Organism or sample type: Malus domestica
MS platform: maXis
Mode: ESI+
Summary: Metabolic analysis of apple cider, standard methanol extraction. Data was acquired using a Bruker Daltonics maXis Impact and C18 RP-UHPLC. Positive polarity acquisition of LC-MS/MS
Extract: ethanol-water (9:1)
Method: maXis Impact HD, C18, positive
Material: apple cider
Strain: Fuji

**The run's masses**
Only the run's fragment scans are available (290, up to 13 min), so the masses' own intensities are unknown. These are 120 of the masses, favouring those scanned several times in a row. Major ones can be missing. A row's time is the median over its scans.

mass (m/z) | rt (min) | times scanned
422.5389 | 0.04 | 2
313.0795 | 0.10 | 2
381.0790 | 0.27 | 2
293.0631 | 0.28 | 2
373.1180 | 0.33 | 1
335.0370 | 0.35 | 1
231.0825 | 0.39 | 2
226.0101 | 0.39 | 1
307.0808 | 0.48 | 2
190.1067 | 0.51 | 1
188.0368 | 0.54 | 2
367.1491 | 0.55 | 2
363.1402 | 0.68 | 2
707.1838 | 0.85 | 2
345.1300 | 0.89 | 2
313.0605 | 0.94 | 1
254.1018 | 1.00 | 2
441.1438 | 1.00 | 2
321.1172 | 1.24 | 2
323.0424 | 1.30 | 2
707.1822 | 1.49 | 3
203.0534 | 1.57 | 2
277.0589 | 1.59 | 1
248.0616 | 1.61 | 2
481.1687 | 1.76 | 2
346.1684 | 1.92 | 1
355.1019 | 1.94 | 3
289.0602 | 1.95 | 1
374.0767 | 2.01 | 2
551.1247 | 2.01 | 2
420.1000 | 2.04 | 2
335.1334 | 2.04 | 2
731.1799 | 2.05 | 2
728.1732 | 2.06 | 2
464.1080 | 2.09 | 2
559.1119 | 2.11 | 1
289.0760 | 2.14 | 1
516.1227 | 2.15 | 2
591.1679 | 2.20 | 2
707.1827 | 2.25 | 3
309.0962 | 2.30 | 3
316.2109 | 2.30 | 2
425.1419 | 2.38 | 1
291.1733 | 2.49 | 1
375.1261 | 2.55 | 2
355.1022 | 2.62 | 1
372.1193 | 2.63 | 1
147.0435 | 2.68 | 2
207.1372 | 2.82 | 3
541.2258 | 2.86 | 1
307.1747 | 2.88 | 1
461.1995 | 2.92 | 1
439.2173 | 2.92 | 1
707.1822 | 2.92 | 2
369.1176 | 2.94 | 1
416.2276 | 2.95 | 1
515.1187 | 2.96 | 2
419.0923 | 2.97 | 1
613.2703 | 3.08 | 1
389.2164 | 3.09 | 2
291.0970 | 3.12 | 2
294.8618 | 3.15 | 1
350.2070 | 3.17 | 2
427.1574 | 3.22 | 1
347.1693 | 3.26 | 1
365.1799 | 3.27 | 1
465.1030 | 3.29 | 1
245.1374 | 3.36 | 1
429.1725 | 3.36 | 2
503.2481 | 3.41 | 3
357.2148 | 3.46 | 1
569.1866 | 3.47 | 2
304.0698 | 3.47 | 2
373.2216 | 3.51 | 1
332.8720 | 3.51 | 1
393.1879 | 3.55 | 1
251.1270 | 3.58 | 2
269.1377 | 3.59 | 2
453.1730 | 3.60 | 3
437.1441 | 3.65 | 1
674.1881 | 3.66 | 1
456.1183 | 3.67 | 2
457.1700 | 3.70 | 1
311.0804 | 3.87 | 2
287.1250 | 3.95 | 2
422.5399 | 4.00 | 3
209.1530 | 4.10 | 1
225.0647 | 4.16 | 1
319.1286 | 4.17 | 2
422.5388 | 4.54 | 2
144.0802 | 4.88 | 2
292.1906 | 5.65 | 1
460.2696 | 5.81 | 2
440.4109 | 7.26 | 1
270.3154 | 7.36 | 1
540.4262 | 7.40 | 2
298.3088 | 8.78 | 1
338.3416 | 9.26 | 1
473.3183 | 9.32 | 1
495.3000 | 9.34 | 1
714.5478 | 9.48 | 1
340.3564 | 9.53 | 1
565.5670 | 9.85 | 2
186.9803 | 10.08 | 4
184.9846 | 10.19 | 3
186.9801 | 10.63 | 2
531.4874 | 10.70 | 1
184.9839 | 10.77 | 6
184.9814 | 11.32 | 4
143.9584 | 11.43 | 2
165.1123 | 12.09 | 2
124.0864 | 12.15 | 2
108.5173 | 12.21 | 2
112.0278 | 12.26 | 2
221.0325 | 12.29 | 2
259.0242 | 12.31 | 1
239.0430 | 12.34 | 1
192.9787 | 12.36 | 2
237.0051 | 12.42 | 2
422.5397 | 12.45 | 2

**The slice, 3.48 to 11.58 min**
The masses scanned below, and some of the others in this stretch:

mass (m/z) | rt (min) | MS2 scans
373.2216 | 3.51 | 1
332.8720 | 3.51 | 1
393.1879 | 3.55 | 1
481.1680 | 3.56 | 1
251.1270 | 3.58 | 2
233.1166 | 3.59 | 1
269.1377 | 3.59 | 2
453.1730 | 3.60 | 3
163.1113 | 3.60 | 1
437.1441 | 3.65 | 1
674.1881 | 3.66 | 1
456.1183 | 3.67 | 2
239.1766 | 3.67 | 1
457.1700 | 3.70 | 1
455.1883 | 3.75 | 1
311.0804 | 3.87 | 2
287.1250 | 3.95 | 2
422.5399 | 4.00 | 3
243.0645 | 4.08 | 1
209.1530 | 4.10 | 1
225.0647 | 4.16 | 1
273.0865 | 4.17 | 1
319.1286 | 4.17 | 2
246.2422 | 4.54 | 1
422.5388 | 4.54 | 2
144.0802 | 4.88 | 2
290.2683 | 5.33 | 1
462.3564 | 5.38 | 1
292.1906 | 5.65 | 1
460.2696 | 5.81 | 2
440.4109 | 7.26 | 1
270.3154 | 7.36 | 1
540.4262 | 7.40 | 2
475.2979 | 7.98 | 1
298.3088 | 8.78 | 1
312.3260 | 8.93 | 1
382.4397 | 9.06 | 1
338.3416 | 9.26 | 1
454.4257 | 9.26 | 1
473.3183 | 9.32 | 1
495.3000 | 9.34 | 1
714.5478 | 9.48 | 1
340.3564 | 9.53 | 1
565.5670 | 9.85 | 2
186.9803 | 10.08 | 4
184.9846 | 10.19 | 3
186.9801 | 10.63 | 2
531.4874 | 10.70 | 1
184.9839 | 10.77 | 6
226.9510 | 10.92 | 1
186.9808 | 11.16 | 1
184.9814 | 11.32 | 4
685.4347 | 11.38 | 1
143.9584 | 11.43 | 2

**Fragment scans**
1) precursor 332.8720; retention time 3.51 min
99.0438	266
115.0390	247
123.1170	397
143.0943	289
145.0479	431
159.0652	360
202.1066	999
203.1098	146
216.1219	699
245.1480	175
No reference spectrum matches. No confident formula. Small ions: 123.1170 C9H15+, 115.0390 C5H7O3+.

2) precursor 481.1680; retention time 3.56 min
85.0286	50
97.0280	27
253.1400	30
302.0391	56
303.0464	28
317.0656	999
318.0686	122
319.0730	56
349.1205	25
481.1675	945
Tentative composition C21H30NaO11+. This scan alone may not settle the call.

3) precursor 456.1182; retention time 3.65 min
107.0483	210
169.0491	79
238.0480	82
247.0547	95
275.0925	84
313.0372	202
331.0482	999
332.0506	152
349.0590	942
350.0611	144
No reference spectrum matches. No confident formula.

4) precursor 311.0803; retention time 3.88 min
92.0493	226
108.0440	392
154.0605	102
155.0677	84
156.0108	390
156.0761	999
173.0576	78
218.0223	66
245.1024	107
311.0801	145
Likely Sulfadimethoxine, COc1cc(NS(=O)(=O)c2ccc(N)cc2)nc(OC)n1 (C12H14N4O4S, [M+H]+). Class: Benzene and substituted derivatives.
Peaks: m/z 92.0493 C6H6N+; m/z 108.0440 C6H6NO+; m/z 154.0605 C6H8N3O2+; m/z 156.0108 C6H6NO2S+; m/z 156.0761 C6H10N3O2+; m/z 218.0223 C6H8N3O4S+ (loss of C6H7N); m/z 245.1024 C12H13N4O2+ (loss of H2O2S); m/z 311.0801 precursor
Chance of each structure for C12H14N4O4S [M+H]+: Sulfadimethoxine, COc1cc(NS(=O)(=O)c2ccc(N)cc2)nc(OC)n1 79%; sulphamoprine, COc1cc(OC)nc(NS(=O)(=O)c2ccc(N)cc2)n1 9%; Sulfadoxine, COc1ncnc(NS(=O)(=O)c2ccc(N)cc2)c1OC 5%; something else 7%

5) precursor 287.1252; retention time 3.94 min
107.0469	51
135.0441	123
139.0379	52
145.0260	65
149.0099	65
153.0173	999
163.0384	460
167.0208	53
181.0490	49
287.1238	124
Reads as calcium adduct ion (CaC9H24N2O4Na+).

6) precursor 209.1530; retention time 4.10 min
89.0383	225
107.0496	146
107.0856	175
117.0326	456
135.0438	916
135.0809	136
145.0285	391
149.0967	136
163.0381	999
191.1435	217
C13H21O2+; most likely C13H20O2 as [M+H]+. No structure assigned. Some main peaks are unassigned, so the spectrum may be mixed.

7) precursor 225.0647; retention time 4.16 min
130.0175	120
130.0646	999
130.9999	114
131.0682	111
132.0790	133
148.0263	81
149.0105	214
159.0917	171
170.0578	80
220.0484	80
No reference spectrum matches. No confident formula. Small ions: 130.0646 C9H8N+.

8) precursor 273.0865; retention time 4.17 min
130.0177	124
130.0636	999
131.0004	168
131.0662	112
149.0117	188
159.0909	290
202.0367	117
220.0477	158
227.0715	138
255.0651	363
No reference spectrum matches. No confident formula. Small ions: 159.0909 C10H11N2+.

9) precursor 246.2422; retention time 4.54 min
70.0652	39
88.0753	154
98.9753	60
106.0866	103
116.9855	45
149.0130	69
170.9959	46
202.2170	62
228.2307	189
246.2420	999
Ion formula C14H32NO2+; adduct and structure open. This scan alone may not settle the call.
Peaks: m/z 70.0652 C4H8N+; m/z 88.0753 C4H10NO+; m/z 106.0866 C4H12NO2+; m/z 202.2170 C12H28NO+ (loss of C2H4O); m/z 228.2307 C14H30NO+ (loss of H2O); m/z 246.2420 precursor
Chance of each structure for C14H28O2 [M+NH4]+: Myristic acid, CCCCCCCCCCCCCC(=O)O 27%; something else 73%

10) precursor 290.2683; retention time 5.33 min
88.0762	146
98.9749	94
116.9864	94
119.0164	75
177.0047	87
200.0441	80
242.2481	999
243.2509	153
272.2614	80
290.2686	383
Tentative composition C16H36NO3+.
Peaks: m/z 88.0762 C4H10NO+; m/z 242.2481 C15H32NO+ (loss of CH4O2); m/z 290.2686 precursor

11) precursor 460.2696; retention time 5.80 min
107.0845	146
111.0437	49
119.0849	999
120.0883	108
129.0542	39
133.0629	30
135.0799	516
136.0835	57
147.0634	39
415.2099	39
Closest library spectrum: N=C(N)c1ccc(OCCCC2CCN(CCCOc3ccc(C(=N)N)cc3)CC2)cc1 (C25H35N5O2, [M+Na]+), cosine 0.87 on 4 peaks; too weak to name it. No confident formula. Small ions: 119.0849 C9H11+, 107.0845 C8H11+.

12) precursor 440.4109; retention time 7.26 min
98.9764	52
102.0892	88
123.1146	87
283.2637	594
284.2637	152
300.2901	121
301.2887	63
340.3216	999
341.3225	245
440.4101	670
C27H54NO3+; most likely C27H53NO3 as [M+H]+. No structure assigned. This scan alone may not settle the call.
Peaks: m/z 283.2637 C18H35O2+; m/z 300.2901 C18H38NO2+; m/z 340.3216 C21H42NO2+; m/z 440.4101 precursor
Chance of each structure for C27H53NO3 [M+H]+: CCCCCCCCCCCCCCCC(=O)OCCN1C(C)(C)CC(O)CC1(C)C (in silico) 16%; something else 84%

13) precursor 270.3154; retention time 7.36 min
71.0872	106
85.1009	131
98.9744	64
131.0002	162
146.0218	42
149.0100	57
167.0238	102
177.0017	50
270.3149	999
Ion formula C18H40N+; adduct and structure open.

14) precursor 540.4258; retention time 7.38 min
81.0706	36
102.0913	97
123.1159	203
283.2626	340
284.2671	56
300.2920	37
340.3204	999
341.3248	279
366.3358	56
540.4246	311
C31H58NO6+; most likely C31H57NO6 as [M+H]+. No structure assigned. Class: Fatty Acyls.
Peaks: m/z 102.0913 C5H12NO+; m/z 123.1159 C9H15+; m/z 283.2626 C18H35O2+; m/z 340.3204 C21H42NO2+; m/z 366.3358 C23H44NO2+; m/z 540.4246 precursor
Chance of each structure for C31H57NO6 [M+H]+: CCCCCCCCCCCCCCCC(=O)OCCN1C(C)(C)CC(OC(=O)CCC(=O)O)CC1(C)C (in silico) 23%; something else 77%

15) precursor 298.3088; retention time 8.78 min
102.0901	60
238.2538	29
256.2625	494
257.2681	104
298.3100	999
C19H40NO+; most likely C19H39NO as [M+H]+. No structure assigned.
Peaks: m/z 102.0901 C5H12NO+; m/z 256.2625 C16H34NO+ (loss of C3H6); m/z 298.3100 precursor

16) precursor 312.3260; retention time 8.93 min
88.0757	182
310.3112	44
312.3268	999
C20H42NO+; most likely C20H41NO as [M+H]+. No structure assigned.
Peaks: m/z 88.0757 C4H10NO+; m/z 312.3268 precursor
Chance of each structure for C20H41NO [M+H]+: 4-hexadecylmorpholine, CCCCCCCCCCCCCCCCN1CCOCC1 34%; something else 66%

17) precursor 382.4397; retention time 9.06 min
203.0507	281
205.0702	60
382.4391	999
Tentative composition C26H56N+. This scan alone may not settle the call.

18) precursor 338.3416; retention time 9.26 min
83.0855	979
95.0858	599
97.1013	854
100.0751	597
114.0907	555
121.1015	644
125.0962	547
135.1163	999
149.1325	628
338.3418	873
C22H44NO+; most likely C22H43NO as [M+H]+. No structure assigned. Class: Fatty Acyls.
Peaks: m/z 83.0855 C6H11+; m/z 95.0858 C7H11+; m/z 97.1013 C7H13+; m/z 100.0751 C5H10NO+; m/z 114.0907 C6H12NO+; m/z 121.1015 C9H13+; m/z 125.0962 C8H13O+; m/z 135.1163 C10H15+; m/z 149.1325 C11H17+; m/z 338.3418 precursor

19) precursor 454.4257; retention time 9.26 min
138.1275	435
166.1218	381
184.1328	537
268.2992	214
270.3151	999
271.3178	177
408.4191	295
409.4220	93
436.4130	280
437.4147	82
[M+H]+ of C28H55NO3; a weak lead is 10-(octadecylamino)-10-oxodecanoic acid, CCCCCCCCCCCCCCCCCCNC(=O)CCCCCCCCC(=O)O or something close to it. Class: Fatty Acyls.
Peaks: m/z 138.1275 C9H16N+; m/z 166.1218 C10H16NO+; m/z 184.1328 C10H18NO2+; m/z 268.2992 C18H38N+; m/z 270.3151 C18H40N+; m/z 408.4191 C27H54NO+ (loss of CH2O2); m/z 436.4130 C28H54NO2+ (loss of H2O)

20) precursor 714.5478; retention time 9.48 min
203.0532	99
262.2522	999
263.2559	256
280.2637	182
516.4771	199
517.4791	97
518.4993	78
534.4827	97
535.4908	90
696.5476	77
A weak lead: HexCer 34:2;O3, C40H75NO9, [M+H]+.
Peaks: m/z 203.0532 C8H11O6+; m/z 262.2522 C18H32N+; m/z 280.2637 C18H34NO+; m/z 516.4771 C34H62NO2+; m/z 534.4827 C34H64NO3+

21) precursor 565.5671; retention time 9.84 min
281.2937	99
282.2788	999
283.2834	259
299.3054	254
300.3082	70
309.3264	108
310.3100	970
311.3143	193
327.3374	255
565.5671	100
Likely N-[2-(hexadecanoylamino)ethyl]octadecanamide, CCCCCCCCCCCCCCCCCC(=O)NCCNC(=O)CCCCCCCCCCCCCCC or a close isomer (C36H72N2O2, [M+H]+). Class: Fatty Acyls.
Peaks: m/z 281.2937 C18H37N2+; m/z 282.2788 C18H36NO+; m/z 299.3054 C18H39N2O+; m/z 309.3264 C20H41N2+; m/z 310.3100 C20H40NO+; m/z 327.3374 C20H43N2O+; m/z 565.5671 precursor

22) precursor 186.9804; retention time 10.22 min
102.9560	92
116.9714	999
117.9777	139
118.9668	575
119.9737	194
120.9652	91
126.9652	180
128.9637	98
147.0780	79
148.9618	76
Reads as inorganic or metal-containing ion.

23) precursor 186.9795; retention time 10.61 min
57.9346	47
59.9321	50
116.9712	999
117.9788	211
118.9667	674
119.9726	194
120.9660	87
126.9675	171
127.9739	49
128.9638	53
Reads as inorganic or metal-containing ion.

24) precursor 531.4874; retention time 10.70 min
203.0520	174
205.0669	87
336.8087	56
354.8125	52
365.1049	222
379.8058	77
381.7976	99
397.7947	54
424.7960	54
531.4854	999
Tentative composition C32H64N2NaO2+. This ion alone may not settle the call.

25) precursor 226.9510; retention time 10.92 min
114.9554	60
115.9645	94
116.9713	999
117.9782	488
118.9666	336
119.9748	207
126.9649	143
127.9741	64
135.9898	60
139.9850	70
Reads as salt cluster ion.

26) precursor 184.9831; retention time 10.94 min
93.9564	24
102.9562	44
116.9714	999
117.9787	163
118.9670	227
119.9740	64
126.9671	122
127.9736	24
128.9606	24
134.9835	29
Reads as inorganic or metal-containing ion.

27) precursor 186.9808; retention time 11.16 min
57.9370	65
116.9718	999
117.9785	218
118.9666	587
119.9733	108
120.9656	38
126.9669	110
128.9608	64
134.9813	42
Reads as inorganic or metal-containing ion.

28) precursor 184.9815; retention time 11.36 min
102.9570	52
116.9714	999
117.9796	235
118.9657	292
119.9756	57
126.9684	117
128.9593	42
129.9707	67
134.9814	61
Reads as inorganic or metal-containing ion.

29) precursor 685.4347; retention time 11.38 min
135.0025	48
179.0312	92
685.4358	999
Tentative composition C42H63NaO4P+. This ion alone may not settle the call.

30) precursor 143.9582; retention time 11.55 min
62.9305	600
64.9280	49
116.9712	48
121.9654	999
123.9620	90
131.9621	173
Reads as inorganic or metal-containing ion.

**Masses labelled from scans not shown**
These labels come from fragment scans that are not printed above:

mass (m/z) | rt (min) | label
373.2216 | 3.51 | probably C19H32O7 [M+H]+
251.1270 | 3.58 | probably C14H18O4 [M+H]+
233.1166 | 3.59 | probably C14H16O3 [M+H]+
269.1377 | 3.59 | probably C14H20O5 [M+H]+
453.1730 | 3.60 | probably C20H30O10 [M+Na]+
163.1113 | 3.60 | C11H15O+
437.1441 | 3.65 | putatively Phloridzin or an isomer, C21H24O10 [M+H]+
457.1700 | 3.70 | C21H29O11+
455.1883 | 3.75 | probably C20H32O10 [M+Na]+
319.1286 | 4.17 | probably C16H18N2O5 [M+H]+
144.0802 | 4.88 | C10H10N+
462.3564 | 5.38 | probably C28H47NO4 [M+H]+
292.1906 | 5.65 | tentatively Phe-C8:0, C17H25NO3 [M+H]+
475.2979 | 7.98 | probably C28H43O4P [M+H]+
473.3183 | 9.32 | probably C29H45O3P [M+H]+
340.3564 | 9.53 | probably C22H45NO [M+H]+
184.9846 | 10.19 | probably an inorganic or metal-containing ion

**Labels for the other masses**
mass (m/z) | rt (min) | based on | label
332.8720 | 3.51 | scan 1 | unassigned
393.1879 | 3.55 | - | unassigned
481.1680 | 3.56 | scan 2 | tentatively C21H30NaO11+
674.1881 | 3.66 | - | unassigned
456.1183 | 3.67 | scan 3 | unassigned
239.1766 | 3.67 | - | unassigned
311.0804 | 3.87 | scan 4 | likely Sulfadimethoxine, C12H14N4O4S [M+H]+, often an added standard
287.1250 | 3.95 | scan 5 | probably a calcium adduct ion
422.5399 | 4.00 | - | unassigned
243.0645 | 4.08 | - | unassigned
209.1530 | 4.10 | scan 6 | probably C13H20O2 [M+H]+ (the spectrum may be mixed)
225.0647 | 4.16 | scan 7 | unassigned
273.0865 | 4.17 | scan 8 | unassigned
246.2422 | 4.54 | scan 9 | probably C14H32NO2+
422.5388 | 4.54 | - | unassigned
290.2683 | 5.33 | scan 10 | tentatively C16H36NO3+
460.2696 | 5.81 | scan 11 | unassigned
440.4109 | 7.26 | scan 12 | probably C27H53NO3 [M+H]+
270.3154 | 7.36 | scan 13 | probably C18H40N+
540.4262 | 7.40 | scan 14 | probably C31H57NO6 [M+H]+
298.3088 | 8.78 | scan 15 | probably C19H39NO [M+H]+
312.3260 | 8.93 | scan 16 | probably C20H41NO [M+H]+
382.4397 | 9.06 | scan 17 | tentatively C26H56N+
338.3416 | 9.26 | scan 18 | probably C22H43NO [M+H]+
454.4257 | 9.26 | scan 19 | tentatively 10-(octadecylamino)-10-oxodecanoic acid or an isomer, C28H55NO3 [M+H]+, usually a lab contaminant
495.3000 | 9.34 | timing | probably [M+Na]+ of the molecule that gives 473.3183 (C29H45O3P)
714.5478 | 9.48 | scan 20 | tentatively HexCer 34:2;O3, C40H75NO9 [M+H]+
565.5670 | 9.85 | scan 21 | likely N-[2-(hexadecanoylamino)ethyl]octadecanamide or an isomer, C36H72N2O2 [M+H]+, usually a lab contaminant
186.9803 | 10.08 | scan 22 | probably an inorganic or metal-containing ion
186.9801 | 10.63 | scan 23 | probably an inorganic or metal-containing ion
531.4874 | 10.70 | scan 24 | tentatively C32H64N2NaO2+
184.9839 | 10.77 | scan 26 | probably an inorganic or metal-containing ion
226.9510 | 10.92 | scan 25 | probably a salt cluster ion
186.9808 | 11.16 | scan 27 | probably an inorganic or metal-containing ion
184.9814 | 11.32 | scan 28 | probably an inorganic or metal-containing ion
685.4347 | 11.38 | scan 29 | tentatively C42H63NaO4P+
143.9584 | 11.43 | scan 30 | probably an inorganic or metal-containing ion

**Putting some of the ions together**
- At 9.32 min, 2 masses probably come from one molecule, C29H45O3P: 473.3183 [M+H]+ and 495.3000 [M+Na]+.